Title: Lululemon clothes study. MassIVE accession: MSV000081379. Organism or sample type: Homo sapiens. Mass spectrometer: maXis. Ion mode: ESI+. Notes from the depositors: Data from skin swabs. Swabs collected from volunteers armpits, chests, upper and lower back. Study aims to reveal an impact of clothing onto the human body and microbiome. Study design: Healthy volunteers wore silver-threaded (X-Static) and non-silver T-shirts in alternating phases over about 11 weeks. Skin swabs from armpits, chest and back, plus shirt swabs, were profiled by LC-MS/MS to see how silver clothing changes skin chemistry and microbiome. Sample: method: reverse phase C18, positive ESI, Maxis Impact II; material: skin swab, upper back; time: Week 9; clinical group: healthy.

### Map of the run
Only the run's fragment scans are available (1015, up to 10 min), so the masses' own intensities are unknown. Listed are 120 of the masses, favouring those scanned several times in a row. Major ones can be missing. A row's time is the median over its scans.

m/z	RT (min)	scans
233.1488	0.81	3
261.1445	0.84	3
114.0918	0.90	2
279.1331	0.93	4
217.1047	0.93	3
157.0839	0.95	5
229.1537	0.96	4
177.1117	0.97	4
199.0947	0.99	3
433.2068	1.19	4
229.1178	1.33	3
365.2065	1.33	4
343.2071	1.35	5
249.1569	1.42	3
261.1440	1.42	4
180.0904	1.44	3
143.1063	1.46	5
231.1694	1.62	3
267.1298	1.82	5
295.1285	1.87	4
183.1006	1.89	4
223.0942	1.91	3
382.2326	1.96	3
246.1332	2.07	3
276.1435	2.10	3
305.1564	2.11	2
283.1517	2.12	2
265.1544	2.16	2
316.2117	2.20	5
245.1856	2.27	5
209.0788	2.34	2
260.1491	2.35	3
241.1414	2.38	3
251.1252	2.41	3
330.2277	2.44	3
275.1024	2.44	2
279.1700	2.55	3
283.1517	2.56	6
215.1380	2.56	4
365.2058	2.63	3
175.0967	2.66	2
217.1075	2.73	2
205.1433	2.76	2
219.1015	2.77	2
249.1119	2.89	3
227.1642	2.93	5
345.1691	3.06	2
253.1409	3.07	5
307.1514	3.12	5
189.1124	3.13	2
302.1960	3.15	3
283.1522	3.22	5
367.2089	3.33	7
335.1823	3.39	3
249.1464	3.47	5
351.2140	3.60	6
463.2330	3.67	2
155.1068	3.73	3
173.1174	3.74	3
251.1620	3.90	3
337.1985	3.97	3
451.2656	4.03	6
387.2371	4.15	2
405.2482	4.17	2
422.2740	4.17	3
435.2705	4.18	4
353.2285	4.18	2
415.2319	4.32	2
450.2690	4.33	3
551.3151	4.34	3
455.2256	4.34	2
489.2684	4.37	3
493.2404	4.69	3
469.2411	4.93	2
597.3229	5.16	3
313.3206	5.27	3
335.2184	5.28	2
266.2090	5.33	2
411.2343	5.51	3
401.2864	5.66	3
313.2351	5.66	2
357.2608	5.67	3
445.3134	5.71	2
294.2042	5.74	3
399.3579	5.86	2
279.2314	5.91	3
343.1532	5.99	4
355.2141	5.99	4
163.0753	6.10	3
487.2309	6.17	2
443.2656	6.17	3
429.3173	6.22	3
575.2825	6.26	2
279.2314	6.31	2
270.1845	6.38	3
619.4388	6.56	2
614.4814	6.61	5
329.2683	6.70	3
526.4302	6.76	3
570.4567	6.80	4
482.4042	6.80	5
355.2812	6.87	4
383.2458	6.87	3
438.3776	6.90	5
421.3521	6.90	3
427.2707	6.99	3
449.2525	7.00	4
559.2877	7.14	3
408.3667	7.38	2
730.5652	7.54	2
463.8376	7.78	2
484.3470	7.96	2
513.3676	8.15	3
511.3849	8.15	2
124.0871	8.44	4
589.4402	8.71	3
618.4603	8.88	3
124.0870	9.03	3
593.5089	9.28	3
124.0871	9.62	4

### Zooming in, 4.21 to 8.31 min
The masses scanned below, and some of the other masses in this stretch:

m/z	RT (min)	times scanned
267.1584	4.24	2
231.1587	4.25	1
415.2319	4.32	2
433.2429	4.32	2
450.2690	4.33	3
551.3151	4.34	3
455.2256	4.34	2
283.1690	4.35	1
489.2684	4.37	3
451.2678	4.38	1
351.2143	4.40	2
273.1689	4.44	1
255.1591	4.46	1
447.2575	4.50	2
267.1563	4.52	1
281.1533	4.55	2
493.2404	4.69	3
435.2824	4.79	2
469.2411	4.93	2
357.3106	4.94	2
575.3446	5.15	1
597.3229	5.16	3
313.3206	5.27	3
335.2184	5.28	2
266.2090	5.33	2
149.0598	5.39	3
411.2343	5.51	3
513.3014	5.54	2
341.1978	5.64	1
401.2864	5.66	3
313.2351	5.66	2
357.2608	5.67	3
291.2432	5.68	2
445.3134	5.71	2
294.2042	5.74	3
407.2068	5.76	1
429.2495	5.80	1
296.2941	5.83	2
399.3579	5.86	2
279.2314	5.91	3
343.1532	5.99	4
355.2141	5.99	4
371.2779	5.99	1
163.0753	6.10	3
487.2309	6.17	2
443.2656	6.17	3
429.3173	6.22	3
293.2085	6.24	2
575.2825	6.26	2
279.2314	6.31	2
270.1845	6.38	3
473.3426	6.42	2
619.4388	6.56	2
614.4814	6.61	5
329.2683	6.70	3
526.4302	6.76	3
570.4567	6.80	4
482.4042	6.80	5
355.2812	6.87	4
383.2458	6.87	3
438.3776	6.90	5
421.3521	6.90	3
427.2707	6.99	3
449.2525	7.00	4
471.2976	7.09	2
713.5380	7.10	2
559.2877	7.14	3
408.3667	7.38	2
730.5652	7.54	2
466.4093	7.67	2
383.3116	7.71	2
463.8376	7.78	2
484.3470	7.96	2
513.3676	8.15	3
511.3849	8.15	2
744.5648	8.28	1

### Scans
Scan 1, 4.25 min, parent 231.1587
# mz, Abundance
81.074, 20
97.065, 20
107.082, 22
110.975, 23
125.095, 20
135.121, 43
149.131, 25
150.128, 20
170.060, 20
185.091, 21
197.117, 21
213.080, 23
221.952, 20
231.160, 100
The ion is C12H23O4+. A better scan would help confirm this. Some main peaks are unassigned, so the spectrum may be mixed.

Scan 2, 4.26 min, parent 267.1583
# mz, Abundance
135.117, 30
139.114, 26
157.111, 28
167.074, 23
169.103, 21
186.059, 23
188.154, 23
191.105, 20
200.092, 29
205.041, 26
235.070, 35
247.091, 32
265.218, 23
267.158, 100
Best ion formula, uncertain: C15H23O4+. Some main peaks are unassigned, so the spectrum may be mixed.

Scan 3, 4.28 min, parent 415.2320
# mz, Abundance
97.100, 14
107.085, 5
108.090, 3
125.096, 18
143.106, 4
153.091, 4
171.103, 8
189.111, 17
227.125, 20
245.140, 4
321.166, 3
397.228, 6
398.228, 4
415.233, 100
The ion is C21H35O8+. May be an in-source fragment.
Assigned peaks: 415.233 precursor | 245.140 C12H21O5+ | 227.125 C12H19O4+ | 189.111 C9H17O4+ | 171.103 C9H15O3+ | 153.091 C9H13O2+ | 143.106 C8H15O2+ | 125.096 C8H13O+ | 107.085 C8H11+ | 97.100 C7H13+

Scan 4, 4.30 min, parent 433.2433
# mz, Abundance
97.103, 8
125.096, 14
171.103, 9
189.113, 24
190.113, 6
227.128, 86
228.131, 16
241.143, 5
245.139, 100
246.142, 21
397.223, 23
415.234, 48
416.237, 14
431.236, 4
Best ion formula, uncertain: C21H37O9+.
Assigned peaks: 415.234 C21H35O8+ (H2O lost) | 397.223 C21H33O7+ (2 H2O lost) | 245.139 C12H21O5+ | 241.143 C13H21O4+ | 227.128 C12H19O4+ | 189.113 C9H17O4+ | 171.103 C9H15O3+ | 125.096 C8H13O+ | 97.103 C7H13+

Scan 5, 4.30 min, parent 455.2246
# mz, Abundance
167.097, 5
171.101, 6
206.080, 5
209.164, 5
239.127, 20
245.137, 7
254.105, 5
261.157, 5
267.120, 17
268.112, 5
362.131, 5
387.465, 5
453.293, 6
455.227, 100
The ion is C21H36NaO9+. Another ion of the same compound would help confirm this.

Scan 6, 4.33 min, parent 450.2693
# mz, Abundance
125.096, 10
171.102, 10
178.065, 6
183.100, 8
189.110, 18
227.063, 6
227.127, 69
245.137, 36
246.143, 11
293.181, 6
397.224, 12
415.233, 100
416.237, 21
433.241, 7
Best ion formula, uncertain: C21H40NO9+.
Assigned peaks: 433.241 C21H37O9+ (NH3 lost) | 415.233 C21H35O8+ (H2O + NH3 lost) | 397.224 C21H33O7+ (2 H2O + NH3 lost) | 245.137 C12H21O5+ | 227.127 C12H19O4+ | 189.110 C9H17O4+ | 183.100 C10H15O3+ | 178.065 C13H8N+ | 171.102 C9H15O3+ | 125.096 C8H13O+

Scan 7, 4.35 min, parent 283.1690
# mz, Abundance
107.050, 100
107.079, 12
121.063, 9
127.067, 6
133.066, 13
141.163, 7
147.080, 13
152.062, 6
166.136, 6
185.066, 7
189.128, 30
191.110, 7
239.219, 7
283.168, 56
C19H23O2+; most likely C19H22O2 as [M+H]+. No structure assigned.
Assigned peaks: 283.168 precursor | 189.128 C13H17O+ (C6H6O lost) | 147.080 C10H11O+ | 133.066 C9H9O+ | 107.050 C7H7O+

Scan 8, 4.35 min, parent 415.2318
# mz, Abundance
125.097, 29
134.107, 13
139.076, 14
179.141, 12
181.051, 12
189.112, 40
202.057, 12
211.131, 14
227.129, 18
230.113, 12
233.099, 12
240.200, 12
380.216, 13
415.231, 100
Best ion formula, uncertain: C21H35O8+. A better scan would help confirm this.

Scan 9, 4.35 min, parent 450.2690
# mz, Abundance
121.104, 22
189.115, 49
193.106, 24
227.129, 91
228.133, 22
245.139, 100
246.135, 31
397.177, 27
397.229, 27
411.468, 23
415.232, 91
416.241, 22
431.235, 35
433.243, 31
The ion is C21H40NO9+. Likely class: Glycerolipids. A better scan would help confirm this.
Assigned peaks: 433.243 C21H37O9+ (NH3 lost) | 415.232 C21H35O8+ (H2O + NH3 lost) | 246.135 C11H20NO5+ | 245.139 C12H21O5+ | 227.129 C12H19O4+ | 193.106 C8H17O5+

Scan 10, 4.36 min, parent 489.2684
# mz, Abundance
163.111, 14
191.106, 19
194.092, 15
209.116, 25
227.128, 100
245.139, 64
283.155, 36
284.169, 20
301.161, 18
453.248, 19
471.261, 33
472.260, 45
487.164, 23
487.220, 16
Best ion formula, uncertain: C24H41O10+.
Assigned peaks: 471.261 C24H39O9+ (H2O lost) | 453.248 C24H37O8+ (2 H2O lost) | 283.155 C15H23O5+ | 245.139 C12H21O5+ | 227.128 C12H19O4+ | 209.116 C12H17O3+ | 191.106 C12H15O2+ | 163.111 C11H15O+

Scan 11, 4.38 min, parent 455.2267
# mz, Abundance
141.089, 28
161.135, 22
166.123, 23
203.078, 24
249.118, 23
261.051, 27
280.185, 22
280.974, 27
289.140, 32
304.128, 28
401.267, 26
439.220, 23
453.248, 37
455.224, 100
The ion is C21H36NaO9+. Another ion of the same compound would help confirm this.

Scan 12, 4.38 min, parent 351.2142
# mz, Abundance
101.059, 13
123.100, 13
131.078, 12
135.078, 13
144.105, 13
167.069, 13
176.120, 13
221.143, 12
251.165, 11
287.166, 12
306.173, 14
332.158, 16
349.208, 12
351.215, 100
Best ion formula, uncertain: C20H31O5+. A better scan would help confirm this. Some main peaks are unassigned, so the spectrum may be mixed.

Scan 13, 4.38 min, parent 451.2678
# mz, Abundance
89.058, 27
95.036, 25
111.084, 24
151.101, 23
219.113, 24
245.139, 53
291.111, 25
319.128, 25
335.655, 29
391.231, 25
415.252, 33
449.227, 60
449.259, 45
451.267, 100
Best ion formula, uncertain: C21H40NO9+. The selected precursor is its M+1 isotope peak.

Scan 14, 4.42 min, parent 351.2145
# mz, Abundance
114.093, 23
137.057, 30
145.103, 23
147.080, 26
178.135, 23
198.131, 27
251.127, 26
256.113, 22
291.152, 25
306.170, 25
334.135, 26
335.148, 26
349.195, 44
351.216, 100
Best ion formula, uncertain: C20H31O5+. A better scan would help confirm this. Some main peaks are unassigned, so the spectrum may be mixed.

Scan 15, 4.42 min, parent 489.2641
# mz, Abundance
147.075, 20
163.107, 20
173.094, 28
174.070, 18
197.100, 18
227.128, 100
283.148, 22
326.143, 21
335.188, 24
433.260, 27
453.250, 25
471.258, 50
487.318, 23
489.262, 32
Mass differences fit H2O to 471.258. By mass alone: 147.075 C5H11N2O3+.

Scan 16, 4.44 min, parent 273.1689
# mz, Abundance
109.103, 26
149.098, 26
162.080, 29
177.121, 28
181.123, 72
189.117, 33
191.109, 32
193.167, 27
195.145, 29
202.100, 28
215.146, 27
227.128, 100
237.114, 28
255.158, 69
Best ion formula, uncertain: C14H25O5+. Some main peaks are unassigned, so the spectrum may be mixed.

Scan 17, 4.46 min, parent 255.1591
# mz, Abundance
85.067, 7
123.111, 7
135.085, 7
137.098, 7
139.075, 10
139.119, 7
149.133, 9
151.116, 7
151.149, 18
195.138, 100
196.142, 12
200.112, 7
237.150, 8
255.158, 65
Best ion formula, uncertain: C14H23O4+.
Assigned peaks: 255.158 precursor | 237.150 C14H21O3+ (H2O lost) | 195.138 C12H19O2+ (C2H4O2 lost) | 151.149 C11H19+ | 149.133 C11H17+ | 139.075 C8H11O2+ | 137.098 C9H13O+

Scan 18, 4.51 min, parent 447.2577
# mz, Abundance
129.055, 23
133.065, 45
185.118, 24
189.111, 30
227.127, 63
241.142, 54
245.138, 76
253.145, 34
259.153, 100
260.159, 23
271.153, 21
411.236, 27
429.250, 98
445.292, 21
Best ion formula, uncertain: C22H39O9+.
Assigned peaks: 429.250 C22H37O8+ (H2O lost) | 411.236 C22H35O7+ (2 H2O lost) | 271.153 C14H23O5+ | 259.153 C13H23O5+ | 253.145 C14H21O4+ | 245.138 C12H21O5+ | 241.142 C13H21O4+ | 227.127 C12H19O4+ | 189.111 C9H17O4+ | 185.118 C10H17O3+ | 133.065 C9H9O+ | 129.055 C6H9O3+

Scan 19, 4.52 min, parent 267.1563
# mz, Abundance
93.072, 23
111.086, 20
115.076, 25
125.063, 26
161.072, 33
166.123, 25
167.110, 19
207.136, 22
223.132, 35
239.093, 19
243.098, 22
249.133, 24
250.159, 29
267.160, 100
Best ion formula, uncertain: C15H23O4+. A better scan would help confirm this.

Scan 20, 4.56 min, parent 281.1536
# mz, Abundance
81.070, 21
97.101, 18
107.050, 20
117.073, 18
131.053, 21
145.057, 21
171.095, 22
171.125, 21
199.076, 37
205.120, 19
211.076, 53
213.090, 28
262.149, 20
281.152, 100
Best ion formula, uncertain: C19H21O2+. Some main peaks are unassigned, so the spectrum may be mixed.

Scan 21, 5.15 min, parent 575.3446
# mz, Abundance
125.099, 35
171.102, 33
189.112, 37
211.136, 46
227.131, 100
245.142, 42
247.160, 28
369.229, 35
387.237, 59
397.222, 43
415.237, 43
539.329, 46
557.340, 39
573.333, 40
The ion is C29H51O11+. A better scan would help confirm this. Some main peaks are unassigned, so the spectrum may be mixed.

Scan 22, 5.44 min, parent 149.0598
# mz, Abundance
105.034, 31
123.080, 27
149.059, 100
The ion is C9H9O2+. A better scan would help confirm this.
Structure candidates, most likely first: 0.21 Cinnamic acid, O=C(O)C=Cc1ccccc1 as [M+H]+ | 0.07 Vinyl benzoate, C=COC(=O)c1ccccc1 as [M+H]+ | 0.05 2-Hydroxyethyl benzoate, O=C(OCCO)c1ccccc1 as [M+H-H2O]+ | 0.03 2-phenyl-1,3-dioxolan-2-ol, OC1(c2ccccc2)OCCO1 as [M+H-H2O]+ | 0.64 not listed
Assigned peaks: 149.059 precursor | 105.034 C7H5O+ (C2H4O lost)

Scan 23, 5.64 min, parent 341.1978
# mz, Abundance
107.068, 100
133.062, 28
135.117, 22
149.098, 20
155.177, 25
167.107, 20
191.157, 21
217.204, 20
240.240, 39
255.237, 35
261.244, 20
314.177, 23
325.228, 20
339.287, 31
Mass differences fit SO3 to 261.244. By mass alone: 107.068 C4H11O3+.

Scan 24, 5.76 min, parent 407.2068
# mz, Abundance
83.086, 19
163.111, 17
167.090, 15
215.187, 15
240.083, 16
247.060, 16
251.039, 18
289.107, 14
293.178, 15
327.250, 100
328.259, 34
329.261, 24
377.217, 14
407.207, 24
Mass differences fit SO3 to 327.250. By mass alone: 83.086 C6H11+.

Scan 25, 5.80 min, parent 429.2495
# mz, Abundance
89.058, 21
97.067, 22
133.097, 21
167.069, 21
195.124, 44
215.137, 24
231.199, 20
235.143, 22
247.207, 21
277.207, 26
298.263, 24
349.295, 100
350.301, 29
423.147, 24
Mass differences fit SO3 to 349.295. By mass alone: 89.058 C4H9O2+.

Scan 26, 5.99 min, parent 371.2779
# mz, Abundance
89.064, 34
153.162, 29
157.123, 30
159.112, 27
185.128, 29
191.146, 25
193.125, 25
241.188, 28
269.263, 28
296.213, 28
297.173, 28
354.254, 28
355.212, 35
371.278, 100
Best ion formula, uncertain: C21H39O5+. Another ion of the same compound would help confirm this. Some main peaks are unassigned, so the spectrum may be mixed.

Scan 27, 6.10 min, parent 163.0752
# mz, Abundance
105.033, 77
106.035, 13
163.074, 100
The ion is C10H11O2+.
Structure candidates, most likely first: 0.37 Allyl benzoate, C=CCOC(=O)c1ccccc1 as [M+H]+ | 0.11 Benzoylacetone, CC(=O)CC(=O)c1ccccc1 as [M+H]+ | 0.06 3-hydroxypropyl benzoate, O=C(OCCCO)c1ccccc1 as [M+H-H2O]+ | 0.46 not listed
Assigned peaks: 163.074 precursor | 105.033 C7H5O+ (C3H6O lost)

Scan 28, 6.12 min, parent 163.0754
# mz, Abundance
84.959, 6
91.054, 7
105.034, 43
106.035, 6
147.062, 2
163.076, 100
C10H11O2+; most likely C10H10O2 as [M+H]+. No structure assigned.
Structure candidates for C10H10O2 [M+H]+, most likely first: 0.25 Benzoylacetone, CC(=O)CC(=O)c1ccccc1 | 0.17 3-methyl-2,4-benzodioxepine, CC1OC=c2ccccc2=CO1 | 0.16 Allyl benzoate, C=CCOC(=O)c1ccccc1 | 0.42 not listed
Assigned peaks: 163.076 precursor | 105.034 C7H5O+ (C3H6O lost) | 91.054 C7H7+ (C3H4O2 lost)

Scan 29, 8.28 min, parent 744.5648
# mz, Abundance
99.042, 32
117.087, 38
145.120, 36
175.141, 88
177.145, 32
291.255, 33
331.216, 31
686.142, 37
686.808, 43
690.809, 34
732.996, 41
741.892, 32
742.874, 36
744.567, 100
Best ion formula, uncertain: C42H80O8P+. The selected precursor is its M+1 isotope peak.

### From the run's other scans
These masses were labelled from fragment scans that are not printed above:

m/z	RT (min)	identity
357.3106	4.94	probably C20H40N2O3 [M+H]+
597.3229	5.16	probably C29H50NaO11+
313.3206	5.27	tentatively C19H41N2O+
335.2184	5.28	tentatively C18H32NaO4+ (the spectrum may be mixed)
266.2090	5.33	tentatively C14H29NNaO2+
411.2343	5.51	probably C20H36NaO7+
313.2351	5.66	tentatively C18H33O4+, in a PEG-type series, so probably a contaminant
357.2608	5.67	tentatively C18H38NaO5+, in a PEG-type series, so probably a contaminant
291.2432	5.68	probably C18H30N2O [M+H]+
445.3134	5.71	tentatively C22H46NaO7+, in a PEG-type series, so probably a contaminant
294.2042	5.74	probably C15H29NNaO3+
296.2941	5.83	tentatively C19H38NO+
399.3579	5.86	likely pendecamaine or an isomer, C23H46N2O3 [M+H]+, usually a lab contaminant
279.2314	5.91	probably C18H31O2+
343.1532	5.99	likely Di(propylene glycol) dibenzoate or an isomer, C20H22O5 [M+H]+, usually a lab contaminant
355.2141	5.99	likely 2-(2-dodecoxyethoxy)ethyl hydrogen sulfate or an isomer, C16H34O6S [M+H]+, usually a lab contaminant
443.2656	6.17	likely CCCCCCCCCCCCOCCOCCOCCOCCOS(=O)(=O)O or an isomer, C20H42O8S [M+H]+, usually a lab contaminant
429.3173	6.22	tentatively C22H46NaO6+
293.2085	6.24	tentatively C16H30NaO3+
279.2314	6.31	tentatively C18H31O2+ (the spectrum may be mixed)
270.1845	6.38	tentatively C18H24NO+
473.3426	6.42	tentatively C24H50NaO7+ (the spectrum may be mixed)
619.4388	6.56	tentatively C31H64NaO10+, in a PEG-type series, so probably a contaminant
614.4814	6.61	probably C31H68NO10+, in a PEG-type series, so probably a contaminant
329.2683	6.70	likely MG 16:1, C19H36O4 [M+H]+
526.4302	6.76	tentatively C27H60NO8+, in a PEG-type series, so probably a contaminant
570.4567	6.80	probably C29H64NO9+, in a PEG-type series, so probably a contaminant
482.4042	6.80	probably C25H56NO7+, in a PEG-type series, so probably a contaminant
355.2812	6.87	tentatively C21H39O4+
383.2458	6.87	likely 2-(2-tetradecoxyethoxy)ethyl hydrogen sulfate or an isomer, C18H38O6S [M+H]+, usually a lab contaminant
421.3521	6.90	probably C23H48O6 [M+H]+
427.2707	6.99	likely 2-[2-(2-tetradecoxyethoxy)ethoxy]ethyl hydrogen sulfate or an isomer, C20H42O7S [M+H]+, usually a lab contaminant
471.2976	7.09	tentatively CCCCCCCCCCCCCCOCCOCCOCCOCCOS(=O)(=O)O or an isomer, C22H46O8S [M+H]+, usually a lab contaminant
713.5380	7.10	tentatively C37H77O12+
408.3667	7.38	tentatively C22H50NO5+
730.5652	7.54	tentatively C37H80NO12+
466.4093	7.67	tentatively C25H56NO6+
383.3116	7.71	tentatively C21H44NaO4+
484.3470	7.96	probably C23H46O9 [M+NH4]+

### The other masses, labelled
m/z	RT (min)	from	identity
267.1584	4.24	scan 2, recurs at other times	tentatively C15H23O4+ (the spectrum may be mixed) (perhaps background, or a peak's tail)
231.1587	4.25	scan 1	probably C12H23O4+ (the spectrum may be mixed)
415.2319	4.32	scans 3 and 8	probably C21H35O8+
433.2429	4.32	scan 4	tentatively C21H37O9+
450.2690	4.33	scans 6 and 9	tentatively C21H40NO9+
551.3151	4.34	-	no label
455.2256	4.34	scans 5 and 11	probably C21H36NaO9+
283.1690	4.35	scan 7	probably C19H22O2 [M+H]+
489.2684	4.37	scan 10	tentatively C24H41O10+
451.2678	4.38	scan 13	perhaps an isotope peak of C21H40NO9+
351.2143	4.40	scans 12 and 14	tentatively C20H31O5+ (the spectrum may be mixed)
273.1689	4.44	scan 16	tentatively C14H25O5+ (the spectrum may be mixed)
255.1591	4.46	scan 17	tentatively C14H23O4+
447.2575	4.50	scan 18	tentatively C22H39O9+
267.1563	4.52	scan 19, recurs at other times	tentatively C15H23O4+ (perhaps background, or a peak's tail)
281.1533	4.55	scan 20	tentatively C19H21O2+ (the spectrum may be mixed)
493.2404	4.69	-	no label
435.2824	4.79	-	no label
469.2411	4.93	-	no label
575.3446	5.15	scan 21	probably C29H51O11+ (the spectrum may be mixed)
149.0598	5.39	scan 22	probably C9H9O2+
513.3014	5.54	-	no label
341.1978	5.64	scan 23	no label
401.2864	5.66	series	probably an ethoxylated polymer, one of a series 44.026 Da apart in neutral mass
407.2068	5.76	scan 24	no label
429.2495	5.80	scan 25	no label
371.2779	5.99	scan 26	tentatively C21H39O5+ (the spectrum may be mixed)
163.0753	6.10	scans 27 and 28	probably C10H10O2 [M+H]+
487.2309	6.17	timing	probably [M+2Na-H]+ of the molecule that gives 443.2656 (likely CCCCCCCCCCCCOCCOCCOCCOCCOS(=O)(=O)O or an isomer), usually a lab contaminant
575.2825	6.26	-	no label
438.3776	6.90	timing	probably [M+NH4]+ of the molecule that gives 421.3521 (C23H48O6)
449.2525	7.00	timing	probably [M+Na]+ of the molecule that gives 427.2707 (C20H42O7S), usually a lab contaminant
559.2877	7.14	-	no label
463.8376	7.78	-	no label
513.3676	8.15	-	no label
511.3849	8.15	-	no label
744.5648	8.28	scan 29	perhaps an isotope peak of C42H80O8P+

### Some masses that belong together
- At 6.17 min, 2 masses probably come from one molecule, likely CCCCCCCCCCCCOCCOCCOCCOCCOS(=O)(=O)O or an isomer (C20H42O8S), usually a lab contaminant: 443.2656 [M+H]+ and 487.2309 [M+2Na-H]+.
- At 6.90 min, 2 masses probably come from one molecule, C23H48O6: 421.3521 [M+H]+ and 438.3776 [M+NH4]+.
- At 6.99 min, 2 masses probably come from one molecule, likely 2-[2-(2-tetradecoxyethoxy)ethoxy]ethyl hydrogen sulfate or an isomer (C20H42O7S), usually a lab contaminant: 427.2707 [M+H]+ and 449.2525 [M+Na]+.